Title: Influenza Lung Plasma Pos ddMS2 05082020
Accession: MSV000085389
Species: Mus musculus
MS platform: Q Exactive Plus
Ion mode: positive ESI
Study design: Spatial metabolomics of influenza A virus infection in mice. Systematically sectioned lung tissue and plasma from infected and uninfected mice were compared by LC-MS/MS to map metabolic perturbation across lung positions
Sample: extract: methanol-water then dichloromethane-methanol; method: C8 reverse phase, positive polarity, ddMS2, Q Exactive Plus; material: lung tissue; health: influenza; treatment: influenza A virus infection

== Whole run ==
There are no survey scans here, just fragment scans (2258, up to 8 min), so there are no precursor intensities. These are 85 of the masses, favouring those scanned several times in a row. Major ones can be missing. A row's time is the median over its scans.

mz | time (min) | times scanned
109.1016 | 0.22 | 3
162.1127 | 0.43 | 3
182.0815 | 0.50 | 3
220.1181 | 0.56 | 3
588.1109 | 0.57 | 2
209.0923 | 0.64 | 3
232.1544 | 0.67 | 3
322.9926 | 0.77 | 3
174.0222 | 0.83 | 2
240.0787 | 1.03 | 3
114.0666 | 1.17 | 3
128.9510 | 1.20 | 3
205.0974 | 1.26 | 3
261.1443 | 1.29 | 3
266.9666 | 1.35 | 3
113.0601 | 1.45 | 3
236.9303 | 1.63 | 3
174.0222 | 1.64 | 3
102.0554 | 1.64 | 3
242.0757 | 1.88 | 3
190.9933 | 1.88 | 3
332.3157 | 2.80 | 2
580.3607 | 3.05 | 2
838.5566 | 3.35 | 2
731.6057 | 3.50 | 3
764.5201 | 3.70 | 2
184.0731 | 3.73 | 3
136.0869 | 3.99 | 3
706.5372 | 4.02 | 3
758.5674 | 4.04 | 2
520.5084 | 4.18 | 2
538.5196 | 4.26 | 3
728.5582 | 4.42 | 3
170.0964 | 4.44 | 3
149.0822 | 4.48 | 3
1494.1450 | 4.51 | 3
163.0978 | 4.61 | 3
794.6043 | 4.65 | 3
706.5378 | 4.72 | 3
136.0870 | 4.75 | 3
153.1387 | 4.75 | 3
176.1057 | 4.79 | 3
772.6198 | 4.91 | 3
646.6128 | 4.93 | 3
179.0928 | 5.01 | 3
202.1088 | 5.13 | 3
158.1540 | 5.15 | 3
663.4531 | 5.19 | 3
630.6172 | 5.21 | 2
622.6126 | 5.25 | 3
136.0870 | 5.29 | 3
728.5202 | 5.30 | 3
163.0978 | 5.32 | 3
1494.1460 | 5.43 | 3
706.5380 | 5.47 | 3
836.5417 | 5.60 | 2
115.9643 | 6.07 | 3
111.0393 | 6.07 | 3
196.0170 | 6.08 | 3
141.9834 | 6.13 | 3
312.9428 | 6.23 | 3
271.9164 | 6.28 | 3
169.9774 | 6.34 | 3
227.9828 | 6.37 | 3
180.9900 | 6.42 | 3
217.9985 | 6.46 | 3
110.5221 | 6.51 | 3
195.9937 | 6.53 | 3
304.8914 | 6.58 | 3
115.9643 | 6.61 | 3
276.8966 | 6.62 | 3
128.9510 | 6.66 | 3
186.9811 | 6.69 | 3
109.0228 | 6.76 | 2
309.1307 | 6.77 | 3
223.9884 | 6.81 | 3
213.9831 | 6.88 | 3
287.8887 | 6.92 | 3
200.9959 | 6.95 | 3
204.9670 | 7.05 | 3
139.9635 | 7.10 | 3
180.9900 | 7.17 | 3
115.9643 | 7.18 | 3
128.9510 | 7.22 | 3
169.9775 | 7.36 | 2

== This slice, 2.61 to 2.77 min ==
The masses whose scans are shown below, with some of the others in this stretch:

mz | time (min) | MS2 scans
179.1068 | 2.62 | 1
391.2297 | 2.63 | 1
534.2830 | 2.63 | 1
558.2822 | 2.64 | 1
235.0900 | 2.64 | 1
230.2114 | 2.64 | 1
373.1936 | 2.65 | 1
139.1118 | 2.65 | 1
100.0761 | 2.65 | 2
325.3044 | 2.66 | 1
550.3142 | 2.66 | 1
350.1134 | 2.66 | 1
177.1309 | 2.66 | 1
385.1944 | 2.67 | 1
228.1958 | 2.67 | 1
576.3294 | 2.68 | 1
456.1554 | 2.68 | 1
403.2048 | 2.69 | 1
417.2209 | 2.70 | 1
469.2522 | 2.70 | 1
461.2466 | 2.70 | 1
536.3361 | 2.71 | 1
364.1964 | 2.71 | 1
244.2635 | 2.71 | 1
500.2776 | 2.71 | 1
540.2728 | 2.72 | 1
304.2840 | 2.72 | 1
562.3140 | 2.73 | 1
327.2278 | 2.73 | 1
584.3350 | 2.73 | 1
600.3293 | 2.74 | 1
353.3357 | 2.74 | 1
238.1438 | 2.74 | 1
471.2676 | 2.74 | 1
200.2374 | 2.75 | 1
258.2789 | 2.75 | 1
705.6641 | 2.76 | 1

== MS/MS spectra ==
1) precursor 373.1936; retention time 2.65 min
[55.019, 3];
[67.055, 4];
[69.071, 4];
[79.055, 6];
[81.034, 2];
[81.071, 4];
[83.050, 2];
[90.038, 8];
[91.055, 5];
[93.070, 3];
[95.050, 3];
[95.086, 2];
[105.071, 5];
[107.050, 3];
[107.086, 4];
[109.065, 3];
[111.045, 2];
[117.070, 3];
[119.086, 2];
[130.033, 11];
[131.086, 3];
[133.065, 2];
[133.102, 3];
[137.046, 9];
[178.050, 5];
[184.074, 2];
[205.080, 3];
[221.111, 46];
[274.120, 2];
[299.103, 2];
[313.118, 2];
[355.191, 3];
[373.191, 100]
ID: Small ions: 133.102 C10H13+, 131.086 C10H11+, 117.070 C9H9+, 107.086 C8H11+, 107.050 C7H7O+, 105.071 C8H9+, 95.050 C6H7O+, 93.070 C7H9+, 91.055 C7H7+, 81.071 C6H9+, 79.055 C6H7+, 69.071 C5H9+, 67.055 C5H7+, 55.019 C3H3O+. Tentative formulas, best first: C21H29N2O2S+ 0.12. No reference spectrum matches.

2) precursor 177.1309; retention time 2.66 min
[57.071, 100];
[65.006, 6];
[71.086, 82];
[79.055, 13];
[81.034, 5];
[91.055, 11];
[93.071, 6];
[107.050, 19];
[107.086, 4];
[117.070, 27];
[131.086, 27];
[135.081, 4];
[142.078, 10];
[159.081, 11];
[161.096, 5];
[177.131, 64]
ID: Likely formula C9H20OS ([M+H]+, ion C9H21OS+). Estimated probability 0.89.
Peaks: 57.071 = C4H9+; 65.006 = CH5OS+; 71.086 = C5H11+; 177.131 = C9H21OS+ precursor

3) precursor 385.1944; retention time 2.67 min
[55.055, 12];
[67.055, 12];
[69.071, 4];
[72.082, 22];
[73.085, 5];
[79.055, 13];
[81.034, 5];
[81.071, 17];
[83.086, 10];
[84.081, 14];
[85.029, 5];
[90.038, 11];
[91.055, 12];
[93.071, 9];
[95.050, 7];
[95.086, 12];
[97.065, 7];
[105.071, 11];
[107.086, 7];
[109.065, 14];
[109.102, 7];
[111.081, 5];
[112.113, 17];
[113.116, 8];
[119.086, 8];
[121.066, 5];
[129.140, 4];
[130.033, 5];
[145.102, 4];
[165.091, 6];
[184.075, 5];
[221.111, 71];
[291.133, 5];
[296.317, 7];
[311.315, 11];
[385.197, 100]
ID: Tentative formulas, best first: C22H29N2O2S+ 0.57. If right, neutral C22H28N2O2S, [M+H]+. If C22H29N2O2S+: assigned ions: 221.111 C12H17N2S+, 165.091 C10H13O2+, 145.102 C11H13+, 130.033 C5H8NOS+, 129.140 C7H17N2+, 121.066 C8H9O+, 119.086 C9H11+, 112.113 C7H14N+, 111.081 C7H11O+, 109.102 C8H13+, 109.065 C7H9O+, 107.086 C8H11+, 105.071 C8H9+, 97.065 C6H9O+, 95.086 C7H11+, 95.050 C6H7O+, 93.071 C7H9+, 91.055 C7H7+, 90.038 C3H8NS+, 85.029 C4H5O2+, 84.081 C5H10N+, 83.086 C6H11+, 81.071 C6H9+, 81.034 C5H5O+, 79.055 C6H7+, 72.082 C4H10N+, 69.071 C5H9+, 67.055 C5H7+, 55.055 C4H7+. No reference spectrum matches.

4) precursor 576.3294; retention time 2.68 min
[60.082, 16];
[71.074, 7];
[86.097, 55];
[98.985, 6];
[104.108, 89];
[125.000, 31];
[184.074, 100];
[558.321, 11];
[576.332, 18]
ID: Likely formula C28H50NO9P ([M+H]+, ion C28H51NO9P+). Estimated probability 0.98. Likely class: Glycerophospholipids.
Peaks: 60.082 = C3H10N+; 86.097 = C5H12N+; 98.985 = H4O4P+; 104.108 = C5H14NO+; 125.000 = C2H6O4P+; 184.074 = C5H15NO4P+; 558.321 = C28H49NO8P+ (loss of H2O); 576.332 = C28H51NO9P+ precursor

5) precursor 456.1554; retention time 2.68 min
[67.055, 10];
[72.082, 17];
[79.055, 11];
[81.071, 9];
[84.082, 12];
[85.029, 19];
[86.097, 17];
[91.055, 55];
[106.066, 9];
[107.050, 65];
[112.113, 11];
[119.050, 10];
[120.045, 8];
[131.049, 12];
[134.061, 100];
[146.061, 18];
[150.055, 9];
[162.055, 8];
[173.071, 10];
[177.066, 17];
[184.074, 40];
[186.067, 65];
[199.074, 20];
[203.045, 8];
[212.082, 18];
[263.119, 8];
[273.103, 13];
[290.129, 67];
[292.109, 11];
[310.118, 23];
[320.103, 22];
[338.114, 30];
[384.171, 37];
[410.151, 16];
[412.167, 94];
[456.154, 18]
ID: Small ions: 112.113 C7H14N+, 107.050 C7H7O+, 106.066 C7H8N+, 91.055 C7H7+, 86.097 C5H12N+, 85.029 C4H5O2+, 84.082 C5H10N+, 81.071 C6H9+, 79.055 C6H7+, 72.082 C4H10N+, 67.055 C5H7+. Often a marker: 91.055 (benzyl or tropylium); isomers are possible. No formula scored well. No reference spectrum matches.

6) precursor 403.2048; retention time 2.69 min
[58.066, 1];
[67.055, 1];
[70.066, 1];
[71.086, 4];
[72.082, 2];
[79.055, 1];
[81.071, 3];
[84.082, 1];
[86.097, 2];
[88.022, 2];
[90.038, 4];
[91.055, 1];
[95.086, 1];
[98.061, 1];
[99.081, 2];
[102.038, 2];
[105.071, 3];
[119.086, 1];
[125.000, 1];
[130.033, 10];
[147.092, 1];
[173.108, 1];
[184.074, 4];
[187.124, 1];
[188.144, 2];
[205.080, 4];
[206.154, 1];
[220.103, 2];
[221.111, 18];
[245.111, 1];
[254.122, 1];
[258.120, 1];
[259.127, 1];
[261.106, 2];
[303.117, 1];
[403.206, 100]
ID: Tentative formulas, best first: C22H31N2O3S+ 0.67. If right, neutral C22H30N2O3S, [M+H]+. If C22H31N2O3S+: assigned ions: 303.117 C16H19N2O2S+, 261.106 C14H17N2OS+, 259.127 C15H19N2S+, 254.122 C13H20NO2S+, 245.111 C14H17N2S+, 221.111 C12H17N2S+, 206.154 C13H20NO+, 205.080 C11H13N2S+, 188.144 C13H18N+, 187.124 C12H15N2+, 173.108 C11H13N2+, 147.092 C9H11N2+, 130.033 C5H8NOS+, 119.086 C9H11+, 105.071 C8H9+, 102.038 C4H8NS+, 99.081 C6H11O+, 98.061 C5H8NO+, 95.086 C7H11+, 91.055 C7H7+, 90.038 C3H8NS+, 88.022 C3H6NS+, 86.097 C5H12N+, 84.082 C5H10N+, 81.071 C6H9+, 79.055 C6H7+, 72.082 C4H10N+, 71.086 C5H11+, 70.066 C4H8N+, 67.055 C5H7+, 58.066 C3H8N+. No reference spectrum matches.

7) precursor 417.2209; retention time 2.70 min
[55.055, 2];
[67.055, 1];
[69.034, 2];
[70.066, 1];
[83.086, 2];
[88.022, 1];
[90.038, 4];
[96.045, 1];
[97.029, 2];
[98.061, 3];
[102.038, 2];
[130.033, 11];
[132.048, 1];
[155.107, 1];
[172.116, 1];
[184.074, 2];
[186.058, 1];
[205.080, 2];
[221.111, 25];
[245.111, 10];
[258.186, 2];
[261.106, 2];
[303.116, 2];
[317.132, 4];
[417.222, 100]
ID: Tentative formulas, best first: C23H33N2O3S+ 0.69. If right, neutral C23H32N2O3S, [M+H]+. If C23H33N2O3S+: peaks explained: 317.132 C17H21N2O2S+, 261.106 C14H17N2OS+, 258.186 C17H24NO+, 245.111 C14H17N2S+, 221.111 C12H17N2S+, 205.080 C11H13N2S+, 172.116 C9H18NS+, 155.107 C9H15O2+, 132.048 C5H10NOS+, 130.033 C5H8NOS+, 102.038 C4H8NS+, 98.061 C5H8NO+, 97.029 C5H5O2+, 96.045 C5H6NO+, 90.038 C3H8NS+, 88.022 C3H6NS+, 83.086 C6H11+, 70.066 C4H8N+, 69.034 C4H5O+, 67.055 C5H7+, 55.055 C4H7+. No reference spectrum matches.

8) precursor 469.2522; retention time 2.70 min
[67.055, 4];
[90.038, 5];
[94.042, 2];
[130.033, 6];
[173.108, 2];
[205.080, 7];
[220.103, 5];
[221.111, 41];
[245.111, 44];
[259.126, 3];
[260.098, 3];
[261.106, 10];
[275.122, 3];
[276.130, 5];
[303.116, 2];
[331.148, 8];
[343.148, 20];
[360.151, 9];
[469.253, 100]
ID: Small ions: 67.055 C5H7+. Tentative formulas, best first: C27H37N2O3S+ 0.38. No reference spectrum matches.

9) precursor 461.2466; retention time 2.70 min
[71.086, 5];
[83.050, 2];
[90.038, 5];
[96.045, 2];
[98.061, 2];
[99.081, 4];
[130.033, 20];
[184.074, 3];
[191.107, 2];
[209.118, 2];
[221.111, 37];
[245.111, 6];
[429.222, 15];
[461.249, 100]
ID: Precursor loses CH4O to 429.222. Tentative formulas, best first: C25H37N2O4S+ 0.61. If right, neutral C25H36N2O4S, [M+H]+. If C25H37N2O4S+: assigned ions: 429.222 C24H33N2O3S+, 245.111 C14H17N2S+, 221.111 C12H17N2S+, 209.118 C12H17O3+, 191.107 C12H15O2+, 130.033 C5H8NOS+, 99.081 C6H11O+, 98.061 C5H8NO+, 96.045 C5H6NO+, 90.038 C3H8NS+, 83.050 C5H7O+, 71.086 C5H11+. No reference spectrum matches.

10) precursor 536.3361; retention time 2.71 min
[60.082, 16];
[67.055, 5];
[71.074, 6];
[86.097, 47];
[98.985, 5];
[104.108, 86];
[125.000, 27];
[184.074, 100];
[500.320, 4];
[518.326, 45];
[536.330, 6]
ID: A weak lead: LPC 18:2;O, C26H50NO8P, [M+H]+. Estimated probability 0.93.
Peaks: 60.082 = C3H10N+; 67.055 = C5H7+; 86.097 = C5H12N+; 98.985 = H4O4P+; 104.108 = C5H14NO+; 125.000 = C2H6O4P+; 184.074 = C5H15NO4P+; 518.326 = C26H49NO7P+ (loss of H2O)

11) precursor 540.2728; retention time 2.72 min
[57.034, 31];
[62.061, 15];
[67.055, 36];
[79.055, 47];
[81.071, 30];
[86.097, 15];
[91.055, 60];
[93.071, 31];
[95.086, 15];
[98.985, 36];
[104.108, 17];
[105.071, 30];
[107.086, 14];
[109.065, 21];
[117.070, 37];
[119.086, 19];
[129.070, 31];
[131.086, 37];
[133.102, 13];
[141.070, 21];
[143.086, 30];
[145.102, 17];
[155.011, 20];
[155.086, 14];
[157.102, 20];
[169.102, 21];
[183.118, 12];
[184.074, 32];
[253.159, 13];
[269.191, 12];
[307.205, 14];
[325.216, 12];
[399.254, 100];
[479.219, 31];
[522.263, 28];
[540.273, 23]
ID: Tentative formulas, best first: C27H43NO8P+ 0.63. If right, neutral C27H42NO8P, [M+H]+. If C27H43NO8P+: fragments: 522.263 C27H41NO7P+, 325.216 C15H34O5P+, 307.205 C15H32O4P+, 269.191 C19H25O+, 253.159 C11H26O4P+, 184.074 C5H15NO4P+, 183.118 C14H15+, 169.102 C13H13+, 157.102 C12H13+, 155.086 C12H11+, 155.011 C3H8O5P+, 145.102 C11H13+, 143.086 C11H11+, 141.070 C11H9+, 133.102 C10H13+, 131.086 C10H11+, 129.070 C10H9+, 119.086 C9H11+, 117.070 C9H9+, 109.065 C7H9O+, 107.086 C8H11+, 105.071 C8H9+, 104.108 C5H14NO+, 98.985 H4O4P+, 95.086 C7H11+, 93.071 C7H9+, 91.055 C7H7+, 86.097 C5H12N+, 81.071 C6H9+, 79.055 C6H7+, 67.055 C5H7+, 62.061 C2H8NO+, 57.034 C3H5O+. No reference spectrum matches.

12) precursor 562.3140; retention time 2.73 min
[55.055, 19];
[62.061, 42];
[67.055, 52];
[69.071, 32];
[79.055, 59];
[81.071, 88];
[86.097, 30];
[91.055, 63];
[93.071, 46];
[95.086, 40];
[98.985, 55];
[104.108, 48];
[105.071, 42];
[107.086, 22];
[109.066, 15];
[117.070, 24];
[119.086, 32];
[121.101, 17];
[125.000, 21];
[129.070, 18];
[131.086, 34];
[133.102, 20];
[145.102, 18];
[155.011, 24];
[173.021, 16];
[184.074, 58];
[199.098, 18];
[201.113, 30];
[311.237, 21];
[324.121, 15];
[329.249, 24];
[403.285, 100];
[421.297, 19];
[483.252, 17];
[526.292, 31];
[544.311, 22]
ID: Precursor loses C2H8NO4P to 421.297. Tentative formulas, best first: C27H49NO9P+ 0.74. If right, neutral C27H48NO9P, [M+H]+. If C27H49NO9P+: peaks explained: 483.252 C25H40O7P+, 421.297 C25H41O5+, 403.285 C25H39O4+, 329.249 C22H33O2+, 311.237 C15H36O4P+, 201.113 C10H17O4+, 199.098 C10H15O4+, 184.074 C5H15NO4P+, 155.011 C3H8O5P+, 145.102 C11H13+, 133.102 C10H13+, 131.086 C10H11+, 129.070 C10H9+, 125.000 C2H6O4P+, 121.101 C9H13+, 119.086 C9H11+, 117.070 C9H9+, 109.066 C7H9O+, 107.086 C8H11+, 105.071 C8H9+, 104.108 C5H14NO+, 98.985 H4O4P+, 95.086 C7H11+, 93.071 C7H9+, 91.055 C7H7+, 86.097 C5H12N+, 81.071 C6H9+, 79.055 C6H7+, 69.071 C5H9+, 67.055 C5H7+, 62.061 C2H8NO+, 55.055 C4H7+. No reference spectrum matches.

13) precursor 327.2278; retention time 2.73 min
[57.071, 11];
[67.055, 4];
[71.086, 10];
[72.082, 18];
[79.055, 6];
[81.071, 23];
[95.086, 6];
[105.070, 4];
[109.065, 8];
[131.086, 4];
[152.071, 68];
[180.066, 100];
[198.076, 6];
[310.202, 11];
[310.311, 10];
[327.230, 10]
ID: Likely formula C17H27NO4 ([M+NH4]+, ion C17H31N2O4+). Estimated probability 0.83.
Peaks: 57.071 = C4H9+; 67.055 = C5H7+; 71.086 = C5H11+; 72.082 = C4H10N+; 79.055 = C6H7+; 81.071 = C6H9+; 95.086 = C7H11+; 105.070 = C8H9+; 109.065 = C7H9O+; 131.086 = C10H11+; 152.071 = C8H10NO2+; 310.202 = C17H28NO4+ (loss of NH3); 327.230 = C17H31N2O4+ precursor

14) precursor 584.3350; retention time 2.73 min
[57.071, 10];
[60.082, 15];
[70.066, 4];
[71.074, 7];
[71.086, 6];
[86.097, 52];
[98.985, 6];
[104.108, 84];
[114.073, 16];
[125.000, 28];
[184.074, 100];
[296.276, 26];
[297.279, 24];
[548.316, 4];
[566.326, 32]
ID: A weak lead: LPC 22:6;O, C30H50NO8P, [M+H]+. Estimated probability 0.57.
Peaks: 57.071 = C4H9+; 60.082 = C3H10N+; 70.066 = C4H8N+; 71.086 = C5H11+; 86.097 = C5H12N+; 98.985 = H4O4P+; 104.108 = C5H14NO+; 125.000 = C2H6O4P+; 184.074 = C5H15NO4P+; 297.279 = C19H37O2+; 548.316 = C30H47NO6P+ (loss of 2 H2O); 566.326 = C30H49NO7P+ (loss of H2O)

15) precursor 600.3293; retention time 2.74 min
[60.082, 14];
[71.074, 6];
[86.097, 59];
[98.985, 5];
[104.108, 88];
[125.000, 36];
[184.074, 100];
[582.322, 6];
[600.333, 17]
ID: Likely formula C30H50NO9P ([M+H]+, ion C30H51NO9P+). Estimated probability 0.73. Likely class: Glycerophospholipids.
Peaks: 60.082 = C3H10N+; 86.097 = C5H12N+; 98.985 = H4O4P+; 104.108 = C5H14NO+; 125.000 = C2H6O4P+; 184.074 = C5H15NO4P+; 582.322 = C30H49NO8P+ (loss of H2O); 600.333 = C30H51NO9P+ precursor

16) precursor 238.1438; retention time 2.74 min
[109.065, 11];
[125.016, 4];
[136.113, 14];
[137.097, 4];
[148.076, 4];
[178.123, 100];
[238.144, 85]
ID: Likely formula C13H19NO3 ([M+H]+, ion C13H20NO3+). Estimated probability 0.88. Likely class: Azoles.
Peaks: 109.065 = C7H9O+; 136.113 = C9H14N+; 137.097 = C9H13O+; 148.076 = C9H10NO+ (loss of C4H10O2); 178.123 = C11H16NO+ (loss of C2H4O2); 238.144 = C13H20NO3+ precursor

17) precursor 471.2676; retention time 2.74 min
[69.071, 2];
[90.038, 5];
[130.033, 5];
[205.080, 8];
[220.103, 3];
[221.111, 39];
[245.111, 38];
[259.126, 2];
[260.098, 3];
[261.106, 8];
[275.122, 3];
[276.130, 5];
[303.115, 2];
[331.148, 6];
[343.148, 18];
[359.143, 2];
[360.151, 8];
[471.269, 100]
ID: Tentative formulas, best first: C27H39N2O3S+ 0.60. If right, neutral C27H38N2O3S, [M+H]+. If C27H39N2O3S+: assigned ions: 343.148 C19H23N2O2S+, 331.148 C18H23N2O2S+, 275.122 C15H19N2OS+, 261.106 C14H17N2OS+, 245.111 C14H17N2S+, 221.111 C12H17N2S+, 205.080 C11H13N2S+, 130.033 C5H8NOS+, 90.038 C3H8NS+, 69.071 C5H9+. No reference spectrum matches.

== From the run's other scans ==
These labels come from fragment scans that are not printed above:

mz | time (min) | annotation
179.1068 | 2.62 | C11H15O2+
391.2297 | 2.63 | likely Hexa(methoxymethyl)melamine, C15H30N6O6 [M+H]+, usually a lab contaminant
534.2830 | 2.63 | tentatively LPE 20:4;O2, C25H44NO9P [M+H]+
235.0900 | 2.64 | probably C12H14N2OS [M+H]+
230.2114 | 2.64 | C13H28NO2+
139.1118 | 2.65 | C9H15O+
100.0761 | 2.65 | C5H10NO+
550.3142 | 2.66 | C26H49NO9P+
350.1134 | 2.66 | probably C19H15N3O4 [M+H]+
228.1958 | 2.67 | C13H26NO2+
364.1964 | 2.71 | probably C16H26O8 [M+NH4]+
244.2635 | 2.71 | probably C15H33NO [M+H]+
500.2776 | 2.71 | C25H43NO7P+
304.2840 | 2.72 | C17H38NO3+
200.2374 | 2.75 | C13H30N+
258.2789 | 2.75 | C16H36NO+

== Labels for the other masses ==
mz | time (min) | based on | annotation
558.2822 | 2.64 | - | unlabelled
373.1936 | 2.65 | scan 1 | unlabelled
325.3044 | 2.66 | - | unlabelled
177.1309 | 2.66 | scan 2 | probably C9H20OS [M+H]+
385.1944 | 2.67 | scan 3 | unlabelled
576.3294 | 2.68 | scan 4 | probably C28H50NO9P [M+H]+
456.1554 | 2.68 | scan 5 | unlabelled
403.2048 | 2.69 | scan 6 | unlabelled
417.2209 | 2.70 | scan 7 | unlabelled
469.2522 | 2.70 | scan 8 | unlabelled
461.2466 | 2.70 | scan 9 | unlabelled
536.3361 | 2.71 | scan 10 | tentatively LPC 18:2;O, C26H50NO8P [M+H]+
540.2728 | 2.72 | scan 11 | unlabelled
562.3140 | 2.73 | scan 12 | unlabelled
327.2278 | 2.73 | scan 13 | probably C17H27NO4 [M+NH4]+
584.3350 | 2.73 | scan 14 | tentatively LPC 22:6;O, C30H50NO8P [M+H]+
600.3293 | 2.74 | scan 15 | probably C30H50NO9P [M+H]+
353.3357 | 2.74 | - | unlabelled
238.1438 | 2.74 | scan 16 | probably C13H19NO3 [M+H]+
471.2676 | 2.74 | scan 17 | unlabelled
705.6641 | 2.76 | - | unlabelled